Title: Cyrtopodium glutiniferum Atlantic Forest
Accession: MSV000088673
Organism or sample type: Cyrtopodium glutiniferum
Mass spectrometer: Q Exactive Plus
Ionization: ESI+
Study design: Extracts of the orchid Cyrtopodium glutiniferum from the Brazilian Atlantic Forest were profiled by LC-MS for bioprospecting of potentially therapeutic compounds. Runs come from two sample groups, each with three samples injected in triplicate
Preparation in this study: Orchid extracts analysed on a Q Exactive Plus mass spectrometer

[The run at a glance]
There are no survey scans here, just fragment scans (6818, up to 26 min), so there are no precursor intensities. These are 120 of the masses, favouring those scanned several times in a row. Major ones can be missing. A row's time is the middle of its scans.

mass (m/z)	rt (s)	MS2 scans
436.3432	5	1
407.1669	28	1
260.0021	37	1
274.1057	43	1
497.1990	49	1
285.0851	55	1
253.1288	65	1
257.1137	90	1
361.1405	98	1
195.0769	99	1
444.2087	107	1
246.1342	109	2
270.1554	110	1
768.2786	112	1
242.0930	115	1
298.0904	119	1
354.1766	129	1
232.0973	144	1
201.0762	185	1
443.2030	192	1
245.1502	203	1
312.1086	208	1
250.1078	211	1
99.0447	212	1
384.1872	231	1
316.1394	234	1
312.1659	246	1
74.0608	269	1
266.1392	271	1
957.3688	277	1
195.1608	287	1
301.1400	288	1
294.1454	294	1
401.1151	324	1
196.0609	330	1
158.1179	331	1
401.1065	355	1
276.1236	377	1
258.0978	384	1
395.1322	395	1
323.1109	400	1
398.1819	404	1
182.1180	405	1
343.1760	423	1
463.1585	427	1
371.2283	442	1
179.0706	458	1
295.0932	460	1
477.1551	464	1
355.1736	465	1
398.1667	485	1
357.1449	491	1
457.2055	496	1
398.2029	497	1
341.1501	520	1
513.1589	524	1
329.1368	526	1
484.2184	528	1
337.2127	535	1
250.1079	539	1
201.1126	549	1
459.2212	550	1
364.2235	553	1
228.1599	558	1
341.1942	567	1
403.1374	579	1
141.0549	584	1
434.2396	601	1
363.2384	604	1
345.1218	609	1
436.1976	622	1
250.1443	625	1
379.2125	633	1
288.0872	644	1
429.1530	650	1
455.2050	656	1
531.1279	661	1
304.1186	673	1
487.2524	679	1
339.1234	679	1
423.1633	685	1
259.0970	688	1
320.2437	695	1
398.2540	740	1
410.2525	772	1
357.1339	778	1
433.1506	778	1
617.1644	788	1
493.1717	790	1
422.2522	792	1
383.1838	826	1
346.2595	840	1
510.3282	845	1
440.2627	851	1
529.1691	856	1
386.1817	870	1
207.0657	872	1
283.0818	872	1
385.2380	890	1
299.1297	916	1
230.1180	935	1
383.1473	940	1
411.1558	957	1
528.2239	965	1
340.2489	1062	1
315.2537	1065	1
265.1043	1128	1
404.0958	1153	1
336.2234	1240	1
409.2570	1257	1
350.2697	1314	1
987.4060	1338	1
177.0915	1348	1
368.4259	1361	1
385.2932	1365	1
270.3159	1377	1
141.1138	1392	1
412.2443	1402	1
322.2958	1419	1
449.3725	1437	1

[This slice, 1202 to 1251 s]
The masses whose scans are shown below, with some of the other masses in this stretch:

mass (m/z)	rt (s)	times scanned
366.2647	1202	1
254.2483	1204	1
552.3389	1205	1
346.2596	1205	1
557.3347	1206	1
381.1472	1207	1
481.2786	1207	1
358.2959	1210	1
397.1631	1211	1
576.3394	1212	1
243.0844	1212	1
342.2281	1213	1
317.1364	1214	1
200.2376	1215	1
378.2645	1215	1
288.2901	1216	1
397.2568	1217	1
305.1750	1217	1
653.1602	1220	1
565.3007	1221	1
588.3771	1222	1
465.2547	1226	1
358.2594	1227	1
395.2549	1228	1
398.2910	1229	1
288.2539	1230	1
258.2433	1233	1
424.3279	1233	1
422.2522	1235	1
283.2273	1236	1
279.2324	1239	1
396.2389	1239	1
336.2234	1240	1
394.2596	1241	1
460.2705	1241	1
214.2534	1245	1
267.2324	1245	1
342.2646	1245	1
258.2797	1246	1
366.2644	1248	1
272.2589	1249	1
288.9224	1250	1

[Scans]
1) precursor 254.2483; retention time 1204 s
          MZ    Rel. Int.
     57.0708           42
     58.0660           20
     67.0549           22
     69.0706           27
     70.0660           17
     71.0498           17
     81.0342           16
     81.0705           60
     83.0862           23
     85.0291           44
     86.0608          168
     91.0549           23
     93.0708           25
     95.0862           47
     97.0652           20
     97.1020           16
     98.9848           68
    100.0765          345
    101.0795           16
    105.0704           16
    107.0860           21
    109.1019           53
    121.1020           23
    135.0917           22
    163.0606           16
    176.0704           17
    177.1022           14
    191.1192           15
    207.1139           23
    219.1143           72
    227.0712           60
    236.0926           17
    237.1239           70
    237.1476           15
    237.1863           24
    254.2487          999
Composition C16H32NO+; not identified further.
Annotated peaks:
  m/z 57.0708 C4H9+ loss of C12H23NO
  m/z 58.0660 C3H8N+ loss of C13H24O
  m/z 67.0549 C5H7+ loss of C11H25NO
  m/z 69.0706 C5H9+ loss of C11H23NO
  m/z 70.0660 C4H8N+ loss of C12H24O
  m/z 71.0498 C4H7O+ loss of C12H25N
  m/z 81.0342 C5H5O+
  m/z 81.0705 C6H9+ loss of C10H23NO
  m/z 83.0862 C6H11+ loss of C10H21NO
  m/z 86.0608 C4H8NO+ loss of C12H24
  m/z 91.0549 C7H7+
  m/z 93.0708 C7H9+
  m/z 95.0862 C7H11+ loss of C9H21NO
  m/z 97.0652 C6H9O+ loss of C10H23N
  m/z 97.1020 C7H13+ loss of C9H19NO
  m/z 100.0765 C5H10NO+ loss of C11H22
  m/z 105.0704 C8H9+
  m/z 107.0860 C8H11+
  m/z 109.1019 C8H13+ loss of C8H19NO
  m/z 121.1020 C9H13+
  m/z 254.2487 precursor

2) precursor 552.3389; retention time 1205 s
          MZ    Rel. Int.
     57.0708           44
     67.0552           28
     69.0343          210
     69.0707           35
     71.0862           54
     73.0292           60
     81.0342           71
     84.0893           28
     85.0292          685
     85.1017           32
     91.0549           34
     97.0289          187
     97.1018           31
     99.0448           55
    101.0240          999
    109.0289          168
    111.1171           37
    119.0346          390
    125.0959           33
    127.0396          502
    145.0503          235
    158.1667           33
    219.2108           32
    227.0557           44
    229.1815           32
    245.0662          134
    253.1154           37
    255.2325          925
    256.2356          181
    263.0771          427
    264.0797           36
Likely formula C26H46O11 ([M+NH4]+, ion C26H50NO11+).
Annotated peaks:
  m/z 57.0708 C4H9+
  m/z 69.0343 C4H5O+
  m/z 71.0862 C5H11+
  m/z 73.0292 C3H5O2+
  m/z 81.0342 C5H5O+
  m/z 85.0292 C4H5O2+
  m/z 97.0289 C5H5O2+
  m/z 99.0448 C5H7O2+
  m/z 101.0240 C4H5O3+
  m/z 109.0289 C6H5O2+
  m/z 119.0346 C4H7O4+
  m/z 127.0396 C6H7O3+
  m/z 145.0503 C6H9O4+
  m/z 227.0557 C10H11O6+
  m/z 245.0662 C10H13O7+
  m/z 255.2325 C16H31O2+
  m/z 263.0771 C10H15O8+

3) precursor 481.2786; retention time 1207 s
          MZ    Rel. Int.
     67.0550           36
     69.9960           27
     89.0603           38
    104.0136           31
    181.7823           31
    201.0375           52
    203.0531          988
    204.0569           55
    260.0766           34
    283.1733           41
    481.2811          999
Likely formula C24H42O8 ([M+Na]+, ion C24H42NaO8+).
Annotated peaks:
  m/z 201.0375 C6H10NaO6+
  m/z 203.0531 C6H12NaO6+
  m/z 481.2811 precursor

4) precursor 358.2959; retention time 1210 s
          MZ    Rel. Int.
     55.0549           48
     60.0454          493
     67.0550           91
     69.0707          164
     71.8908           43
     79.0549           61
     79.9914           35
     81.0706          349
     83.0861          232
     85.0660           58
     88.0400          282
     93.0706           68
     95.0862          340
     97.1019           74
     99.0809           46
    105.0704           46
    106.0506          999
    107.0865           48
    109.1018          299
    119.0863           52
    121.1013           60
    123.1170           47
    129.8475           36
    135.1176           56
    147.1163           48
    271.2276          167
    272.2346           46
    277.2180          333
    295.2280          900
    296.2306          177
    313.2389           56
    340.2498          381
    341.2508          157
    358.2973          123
Composition C20H40NO4+; not identified further. Class: Carboxylic acids and derivatives.
Annotated peaks:
  m/z 55.0549 C4H7+
  m/z 60.0454 C2H6NO+
  m/z 67.0550 C5H7+
  m/z 69.0707 C5H9+
  m/z 79.0549 C6H7+
  m/z 81.0706 C6H9+
  m/z 83.0861 C6H11+
  m/z 85.0660 C5H9O+
  m/z 88.0400 C3H6NO2+
  m/z 93.0706 C7H9+
  m/z 95.0862 C7H11+
  m/z 97.1019 C7H13+
  m/z 99.0809 C6H11O+
  m/z 105.0704 C8H9+
  m/z 106.0506 C3H8NO3+
  m/z 107.0865 C8H11+
  m/z 109.1018 C8H13+
  m/z 119.0863 C9H11+
  m/z 121.1013 C9H13+
  m/z 123.1170 C9H15+
  m/z 135.1176 C10H15+
  m/z 271.2276 C16H31O3+ loss of C4H9NO
  m/z 277.2180 C18H29O2+
  m/z 295.2280 C18H31O3+
  m/z 313.2389 C18H33O4+ loss of C2H7N
  m/z 358.2973 precursor

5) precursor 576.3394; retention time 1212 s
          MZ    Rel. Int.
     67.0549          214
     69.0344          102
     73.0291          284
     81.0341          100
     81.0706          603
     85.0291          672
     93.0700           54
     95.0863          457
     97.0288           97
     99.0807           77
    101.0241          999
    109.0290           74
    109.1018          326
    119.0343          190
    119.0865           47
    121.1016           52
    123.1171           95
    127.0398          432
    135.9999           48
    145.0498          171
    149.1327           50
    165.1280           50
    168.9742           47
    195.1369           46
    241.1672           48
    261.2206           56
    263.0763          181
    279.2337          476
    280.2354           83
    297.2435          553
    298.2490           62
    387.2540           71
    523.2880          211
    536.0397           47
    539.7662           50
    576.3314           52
Likely formula C28H46O11 ([M+NH4]+, ion C28H50NO11+).
Annotated peaks:
  m/z 67.0549 C5H7+
  m/z 69.0344 C4H5O+
  m/z 73.0291 C3H5O2+
  m/z 81.0341 C5H5O+
  m/z 81.0706 C6H9+
  m/z 85.0291 C4H5O2+
  m/z 93.0700 C7H9+
  m/z 95.0863 C7H11+
  m/z 97.0288 C5H5O2+
  m/z 99.0807 C6H11O+
  m/z 101.0241 C4H5O3+
  m/z 109.0290 C6H5O2+
  m/z 109.1018 C8H13+
  m/z 119.0343 C4H7O4+
  m/z 119.0865 C9H11+
  m/z 121.1016 C9H13+
  m/z 123.1171 C9H15+
  m/z 127.0398 C6H7O3+
  m/z 145.0498 C6H9O4+
  m/z 149.1327 C11H17+
  m/z 165.1280 C11H17O+
  m/z 279.2337 C18H31O2+
  m/z 297.2435 C18H33O3+

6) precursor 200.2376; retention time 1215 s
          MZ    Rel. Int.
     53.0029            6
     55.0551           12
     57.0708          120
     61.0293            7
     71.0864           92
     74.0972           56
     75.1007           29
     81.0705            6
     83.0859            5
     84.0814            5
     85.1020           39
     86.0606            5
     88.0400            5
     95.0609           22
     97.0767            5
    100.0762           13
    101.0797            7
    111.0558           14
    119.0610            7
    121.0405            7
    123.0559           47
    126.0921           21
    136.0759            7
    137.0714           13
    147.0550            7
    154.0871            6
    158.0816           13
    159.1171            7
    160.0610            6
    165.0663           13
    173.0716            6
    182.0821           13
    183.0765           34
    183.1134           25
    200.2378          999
Composition C13H30N+; not identified further. Class: Organonitrogen compounds.
Annotated peaks:
  m/z 55.0551 C4H7+
  m/z 57.0708 C4H9+ loss of C9H21N
  m/z 71.0864 C5H11+ loss of C8H19N
  m/z 74.0972 C4H12N+ loss of C9H18
  m/z 83.0859 C6H11+
  m/z 85.1020 C6H13+ loss of C7H17N
  m/z 200.2378 precursor

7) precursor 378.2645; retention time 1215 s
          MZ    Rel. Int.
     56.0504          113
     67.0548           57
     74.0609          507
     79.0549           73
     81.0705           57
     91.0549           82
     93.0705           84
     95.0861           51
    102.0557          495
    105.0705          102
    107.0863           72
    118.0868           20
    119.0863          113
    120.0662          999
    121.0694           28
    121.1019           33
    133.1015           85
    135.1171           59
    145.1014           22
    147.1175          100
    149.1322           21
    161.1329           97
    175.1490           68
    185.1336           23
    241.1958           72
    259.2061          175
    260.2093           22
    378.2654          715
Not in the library, but it fragments like FA 20:4 amide of threonine offset by -28.0313 = -C2H4. That gives C22H35NO4 ([M+H]+). Likely change: C2H4 fewer (chain two carbons shorter). The link is tentative.
Annotated peaks:
  m/z 56.0504 C3H6N+
  m/z 67.0548 C5H7+
  m/z 74.0609 C3H8NO+
  m/z 79.0549 C6H7+
  m/z 81.0705 C6H9+
  m/z 91.0549 C7H7+
  m/z 93.0705 C7H9+
  m/z 95.0861 C7H11+
  m/z 102.0557 C4H8NO2+
  m/z 105.0705 C8H9+
  m/z 107.0863 C8H11+
  m/z 119.0863 C9H11+
  m/z 120.0662 C4H10NO3+
  m/z 121.1019 C9H13+
  m/z 133.1015 C10H13+
  m/z 135.1171 C10H15+
  m/z 145.1014 C11H13+
  m/z 147.1175 C11H15+
  m/z 161.1329 C12H17+
  m/z 175.1490 C13H19+
  m/z 185.1336 C14H17+ loss of C8H19NO4
  m/z 241.1958 C18H25+ loss of C4H11NO4
  m/z 259.2061 C18H27O+ loss of C4H9NO3
  m/z 378.2654 precursor

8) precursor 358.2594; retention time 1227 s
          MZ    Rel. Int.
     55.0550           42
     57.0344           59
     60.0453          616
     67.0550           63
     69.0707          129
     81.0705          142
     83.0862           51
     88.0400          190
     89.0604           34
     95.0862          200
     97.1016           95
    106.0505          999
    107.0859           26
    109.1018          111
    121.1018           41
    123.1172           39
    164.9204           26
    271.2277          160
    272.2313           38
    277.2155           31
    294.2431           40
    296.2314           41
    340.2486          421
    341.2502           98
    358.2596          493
Likely formula C19H35NO5 ([M+H]+, ion C19H36NO5+). Class: Carboxylic acids and derivatives.
Annotated peaks:
  m/z 55.0550 C4H7+
  m/z 57.0344 C3H5O+
  m/z 60.0453 C2H6NO+
  m/z 67.0550 C5H7+
  m/z 69.0707 C5H9+
  m/z 81.0705 C6H9+
  m/z 83.0862 C6H11+
  m/z 88.0400 C3H6NO2+
  m/z 95.0862 C7H11+
  m/z 97.1016 C7H13+
  m/z 106.0505 C3H8NO3+
  m/z 109.1018 C8H13+
  m/z 121.1018 C9H13+
  m/z 271.2277 C16H31O3+ loss of C3H5NO2
  m/z 358.2596 precursor
Ranked candidates for C19H35NO5 [M+H]+:
  CCCCCCC(=O)CCCCCCCCC(=O)NC(CO)C(=O)O (in silico), p=9%
  CCCCCCCC(=O)CCCCCCCC(=O)NC(CO)C(=O)O (in silico), p=3%
  none of these, p=88%

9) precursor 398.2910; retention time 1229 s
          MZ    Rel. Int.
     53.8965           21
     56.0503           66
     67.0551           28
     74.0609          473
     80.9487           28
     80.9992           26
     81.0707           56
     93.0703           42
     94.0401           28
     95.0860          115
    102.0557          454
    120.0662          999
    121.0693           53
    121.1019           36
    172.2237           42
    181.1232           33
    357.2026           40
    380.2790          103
Likely formula C22H39NO5 ([M+H]+, ion C22H40NO5+). Class: Carboxylic acids and derivatives.
Annotated peaks:
  m/z 56.0503 C3H6N+
  m/z 74.0609 C3H8NO+
  m/z 81.0707 C6H9+
  m/z 93.0703 C7H9+
  m/z 95.0860 C7H11+
  m/z 102.0557 C4H8NO2+
  m/z 120.0662 C4H10NO3+

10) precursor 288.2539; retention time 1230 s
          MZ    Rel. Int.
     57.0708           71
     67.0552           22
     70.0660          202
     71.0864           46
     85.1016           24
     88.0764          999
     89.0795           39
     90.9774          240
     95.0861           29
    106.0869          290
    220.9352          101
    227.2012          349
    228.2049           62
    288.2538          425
Putatively Lauryl diethanolamide (C16H33NO3, [M+H]+): CCCCCCCCCCCC(=O)N(CCO)CCO Chain isomers are possible. Belongs to Fatty Acyls.
Annotated peaks:
  m/z 57.0708 C4H9+
  m/z 67.0552 C5H7+
  m/z 70.0660 C4H8N+
  m/z 71.0864 C5H11+
  m/z 85.1016 C6H13+
  m/z 88.0764 C4H10NO+
  m/z 95.0861 C7H11+
  m/z 106.0869 C4H12NO2+ loss of C12H22O
  m/z 227.2012 C14H27O2+ loss of C2H7NO
  m/z 288.2538 precursor

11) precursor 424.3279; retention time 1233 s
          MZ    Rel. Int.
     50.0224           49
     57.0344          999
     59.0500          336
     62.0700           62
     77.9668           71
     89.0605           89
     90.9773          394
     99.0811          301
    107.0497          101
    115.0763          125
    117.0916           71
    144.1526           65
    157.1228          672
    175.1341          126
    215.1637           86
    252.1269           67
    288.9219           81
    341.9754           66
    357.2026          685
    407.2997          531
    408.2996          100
Likely formula C21H42O7 ([M+NH4]+, ion C21H46NO7+). Class: Organooxygen compounds.
Annotated peaks:
  m/z 57.0344 C3H5O+
  m/z 59.0500 C3H7O+
  m/z 89.0605 C4H9O2+
  m/z 99.0811 C6H11O+
  m/z 107.0497 C7H7O+
  m/z 115.0763 C6H11O2+
  m/z 117.0916 C6H13O2+
  m/z 157.1228 C9H17O2+
  m/z 175.1341 C9H19O3+
Ranked candidates for C21H42O7 [M+NH4]+:
  C=CCOCC(C)OCC(C)OCC(C)OCC(C)OCC(C)OCC(C)O, p=35%
  1,5,9,13,17,21,25-heptaoxacyclooctacosane, C1COCCCOCCCOCCCOCCCOCCCOCCCOC1, p=4%
  none of these, p=61%

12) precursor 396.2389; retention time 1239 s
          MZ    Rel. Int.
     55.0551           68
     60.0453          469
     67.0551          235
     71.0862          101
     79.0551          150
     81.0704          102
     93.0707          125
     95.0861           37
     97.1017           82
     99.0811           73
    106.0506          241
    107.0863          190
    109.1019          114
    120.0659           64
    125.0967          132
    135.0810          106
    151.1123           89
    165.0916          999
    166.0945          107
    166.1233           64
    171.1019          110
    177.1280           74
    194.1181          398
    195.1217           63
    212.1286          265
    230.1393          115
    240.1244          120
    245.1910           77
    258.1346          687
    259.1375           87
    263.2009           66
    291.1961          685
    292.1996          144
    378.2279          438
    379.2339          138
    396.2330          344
Likely formula C21H33NO6 ([M+H]+, ion C21H34NO6+).
Annotated peaks:
  m/z 55.0551 C4H7+
  m/z 60.0453 C2H6NO+
  m/z 67.0551 C5H7+
  m/z 71.0862 C5H11+
  m/z 79.0551 C6H7+
  m/z 81.0704 C6H9+
  m/z 93.0707 C7H9+
  m/z 97.1017 C7H13+
  m/z 99.0811 C6H11O+
  m/z 106.0506 C3H8NO3+
  m/z 107.0863 C8H11+
  m/z 109.1019 C8H13+
  m/z 120.0659 C4H10NO3+
  m/z 125.0967 C8H13O+
  m/z 135.0810 C9H11O+
  m/z 151.1123 C10H15O+
  m/z 165.0916 C10H13O2+
  m/z 166.1233 C10H16NO+
  m/z 171.1019 C9H15O3+
  m/z 177.1280 C12H17O+
  m/z 194.1181 C11H16NO2+
  m/z 212.1286 C11H18NO3+ loss of C10H16O3
  m/z 230.1393 C11H20NO4+ loss of C10H14O2
  m/z 240.1244 C12H18NO4+ loss of C9H16O2
  m/z 245.1910 C17H25O+ loss of C4H9NO5
  m/z 258.1346 C12H20NO5+ loss of C9H14O
  m/z 291.1961 C18H27O3+ loss of C3H7NO3

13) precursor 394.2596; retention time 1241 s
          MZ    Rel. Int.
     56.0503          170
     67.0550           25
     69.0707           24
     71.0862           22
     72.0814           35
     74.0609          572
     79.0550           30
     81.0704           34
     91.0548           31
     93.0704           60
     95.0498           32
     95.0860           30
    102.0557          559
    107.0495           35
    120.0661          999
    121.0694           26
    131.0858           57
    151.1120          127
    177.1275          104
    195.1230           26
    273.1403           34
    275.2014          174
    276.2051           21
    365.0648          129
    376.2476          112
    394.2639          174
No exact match. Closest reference: 3-hydroxylauroyl threonine, CCCCCCCCCC(O)CC(=O)NC(C(=O)O)C(C)O ([M+H]+ 318.2275), shifted by +76.0313 (+C6H4). That gives C22H35NO5 ([M+H]+). The formula is firmer than the structure.
Annotated peaks:
  m/z 56.0503 C3H6N+
  m/z 67.0550 C5H7+
  m/z 69.0707 C5H9+
  m/z 71.0862 C5H11+
  m/z 74.0609 C3H8NO+
  m/z 79.0550 C6H7+
  m/z 81.0704 C6H9+
  m/z 93.0704 C7H9+
  m/z 95.0860 C7H11+
  m/z 102.0557 C4H8NO2+
  m/z 120.0661 C4H10NO3+
  m/z 131.0858 C10H11+
  m/z 394.2639 precursor

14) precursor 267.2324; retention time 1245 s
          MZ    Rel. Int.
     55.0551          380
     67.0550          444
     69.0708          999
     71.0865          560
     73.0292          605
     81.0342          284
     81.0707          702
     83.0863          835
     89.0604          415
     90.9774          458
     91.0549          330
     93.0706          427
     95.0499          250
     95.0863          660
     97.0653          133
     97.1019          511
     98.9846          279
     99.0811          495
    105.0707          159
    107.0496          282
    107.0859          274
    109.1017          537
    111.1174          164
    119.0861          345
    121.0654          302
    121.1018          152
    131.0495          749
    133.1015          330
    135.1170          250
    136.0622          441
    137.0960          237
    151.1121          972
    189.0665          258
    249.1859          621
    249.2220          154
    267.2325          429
Likely formula C17H30O2 ([M+H]+, ion C17H31O2+).
Annotated peaks:
  m/z 55.0551 C4H7+
  m/z 67.0550 C5H7+
  m/z 69.0708 C5H9+ loss of C12H22O2
  m/z 71.0865 C5H11+ loss of C12H20O2
  m/z 73.0292 C3H5O2+ loss of C14H26
  m/z 81.0342 C5H5O+ loss of C12H26O
  m/z 81.0707 C6H9+ loss of C11H22O2
  m/z 83.0863 C6H11+ loss of C11H20O2
  m/z 91.0549 C7H7+
  m/z 93.0706 C7H9+ loss of C10H22O2
  m/z 95.0499 C6H7O+ loss of C11H24O
  m/z 95.0863 C7H11+ loss of C10H20O2
  m/z 97.0653 C6H9O+ loss of C11H22O
  m/z 97.1019 C7H13+ loss of C10H18O2
  m/z 99.0811 C6H11O+ loss of C11H20O
  m/z 105.0707 C8H9+
  m/z 107.0496 C7H7O+
  m/z 107.0859 C8H11+ loss of C9H20O2
  m/z 109.1017 C8H13+ loss of C9H18O2
  m/z 111.1174 C8H15+ loss of C9H16O2
  m/z 119.0861 C9H11+
  m/z 121.0654 C8H9O+
  m/z 121.1018 C9H13+ loss of C8H18O2
  m/z 133.1015 C10H13+
  m/z 135.1170 C10H15+ loss of C7H16O2
  m/z 137.0960 C9H13O+ loss of C8H18O
  m/z 151.1121 C10H15O+ loss of C7H16O
  m/z 249.2220 C17H29O+ loss of H2O
  m/z 267.2325 precursor

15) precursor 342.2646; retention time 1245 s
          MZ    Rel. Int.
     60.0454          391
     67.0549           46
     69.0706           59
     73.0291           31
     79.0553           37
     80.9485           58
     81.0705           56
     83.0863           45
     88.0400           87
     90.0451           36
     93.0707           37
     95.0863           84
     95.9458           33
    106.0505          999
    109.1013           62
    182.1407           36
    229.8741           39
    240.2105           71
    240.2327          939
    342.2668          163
Composition C19H36NO4+; not identified further. Class: Carboxylic acids and derivatives.
Annotated peaks:
  m/z 60.0454 C2H6NO+
  m/z 67.0549 C5H7+
  m/z 69.0706 C5H9+
  m/z 81.0705 C6H9+
  m/z 83.0863 C6H11+
  m/z 88.0400 C3H6NO2+
  m/z 95.0863 C7H11+
  m/z 106.0505 C3H8NO3+
  m/z 109.1013 C8H13+
  m/z 240.2327 C15H30NO+ loss of C4H6O3
  m/z 342.2668 precursor

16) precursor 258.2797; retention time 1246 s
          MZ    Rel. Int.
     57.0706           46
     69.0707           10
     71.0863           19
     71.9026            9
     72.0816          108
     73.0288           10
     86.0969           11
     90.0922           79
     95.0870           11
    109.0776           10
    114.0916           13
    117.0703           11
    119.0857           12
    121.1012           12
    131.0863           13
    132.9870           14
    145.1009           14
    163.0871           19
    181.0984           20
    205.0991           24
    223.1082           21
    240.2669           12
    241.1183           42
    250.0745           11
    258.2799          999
Composition C16H36NO+; not identified further. Class: Organonitrogen compounds.
Annotated peaks:
  m/z 57.0706 C4H9+
  m/z 69.0707 C5H9+
  m/z 71.0863 C5H11+ loss of C11H25NO
  m/z 72.0816 C4H10N+ loss of C12H26O
  m/z 86.0969 C5H12N+ loss of C11H24O
  m/z 90.0922 C4H12NO+ loss of C12H24
  m/z 95.0870 C7H11+
  m/z 258.2799 precursor

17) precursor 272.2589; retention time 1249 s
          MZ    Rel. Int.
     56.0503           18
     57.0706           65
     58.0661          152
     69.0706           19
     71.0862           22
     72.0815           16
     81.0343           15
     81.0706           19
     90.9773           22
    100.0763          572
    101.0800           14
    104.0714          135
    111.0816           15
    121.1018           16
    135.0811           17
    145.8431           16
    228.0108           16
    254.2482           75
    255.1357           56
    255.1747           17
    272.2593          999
Likely formula C16H33NO2 ([M+H]+, ion C16H34NO2+).
Annotated peaks:
  m/z 57.0706 C4H9+
  m/z 58.0661 C3H8N+
  m/z 100.0763 C5H10NO+ loss of C11H24O
  m/z 104.0714 C4H10NO2+ loss of C12H24
  m/z 272.2593 precursor
Ranked candidates for C16H33NO2 [M+H]+:
  4-dodecyl-4-oxidomorpholin-4-ium, CCCCCCCCCCCC[N+]1([O-])CCOCC1, p=23%
  none of these, p=77%

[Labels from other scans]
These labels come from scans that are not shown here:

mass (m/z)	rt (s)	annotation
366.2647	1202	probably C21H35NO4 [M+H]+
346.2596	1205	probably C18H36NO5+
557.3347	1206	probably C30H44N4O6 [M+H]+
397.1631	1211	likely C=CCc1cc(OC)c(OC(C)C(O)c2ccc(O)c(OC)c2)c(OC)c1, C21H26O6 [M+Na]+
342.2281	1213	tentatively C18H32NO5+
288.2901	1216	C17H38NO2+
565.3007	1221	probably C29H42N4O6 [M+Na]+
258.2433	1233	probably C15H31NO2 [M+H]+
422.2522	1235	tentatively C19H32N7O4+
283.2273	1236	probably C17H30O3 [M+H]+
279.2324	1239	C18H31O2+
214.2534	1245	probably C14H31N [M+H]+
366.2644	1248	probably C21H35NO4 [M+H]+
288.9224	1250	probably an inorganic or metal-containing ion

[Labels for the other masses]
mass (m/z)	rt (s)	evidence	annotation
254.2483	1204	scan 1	C16H32NO+
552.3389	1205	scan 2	probably C26H46O11 [M+NH4]+
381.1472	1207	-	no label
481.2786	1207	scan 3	probably C24H42O8 [M+Na]+
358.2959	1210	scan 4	C20H40NO4+
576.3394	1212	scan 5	probably C28H46O11 [M+NH4]+
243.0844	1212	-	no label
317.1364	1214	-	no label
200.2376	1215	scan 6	C13H30N+
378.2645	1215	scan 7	probably C22H35NO4 [M+H]+
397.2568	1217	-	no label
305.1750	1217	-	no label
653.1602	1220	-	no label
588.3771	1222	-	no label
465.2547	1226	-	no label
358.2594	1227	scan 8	probably C19H35NO5 [M+H]+
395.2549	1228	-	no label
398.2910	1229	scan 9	probably C22H39NO5 [M+H]+
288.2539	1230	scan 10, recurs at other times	putatively Lauryl diethanolamide or an isomer, C16H33NO3 [M+H]+, usually a lab contaminant (perhaps background, or a peak's tail)
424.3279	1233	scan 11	probably C21H42O7 [M+NH4]+
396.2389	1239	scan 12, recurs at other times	probably C21H33NO6 [M+H]+ (perhaps background, or a peak's tail)
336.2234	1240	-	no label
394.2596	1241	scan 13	probably C22H35NO5 [M+H]+
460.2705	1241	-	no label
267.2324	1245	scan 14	probably C17H30O2 [M+H]+
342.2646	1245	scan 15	C19H36NO4+
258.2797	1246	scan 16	C16H36NO+
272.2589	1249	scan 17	probably C16H33NO2 [M+H]+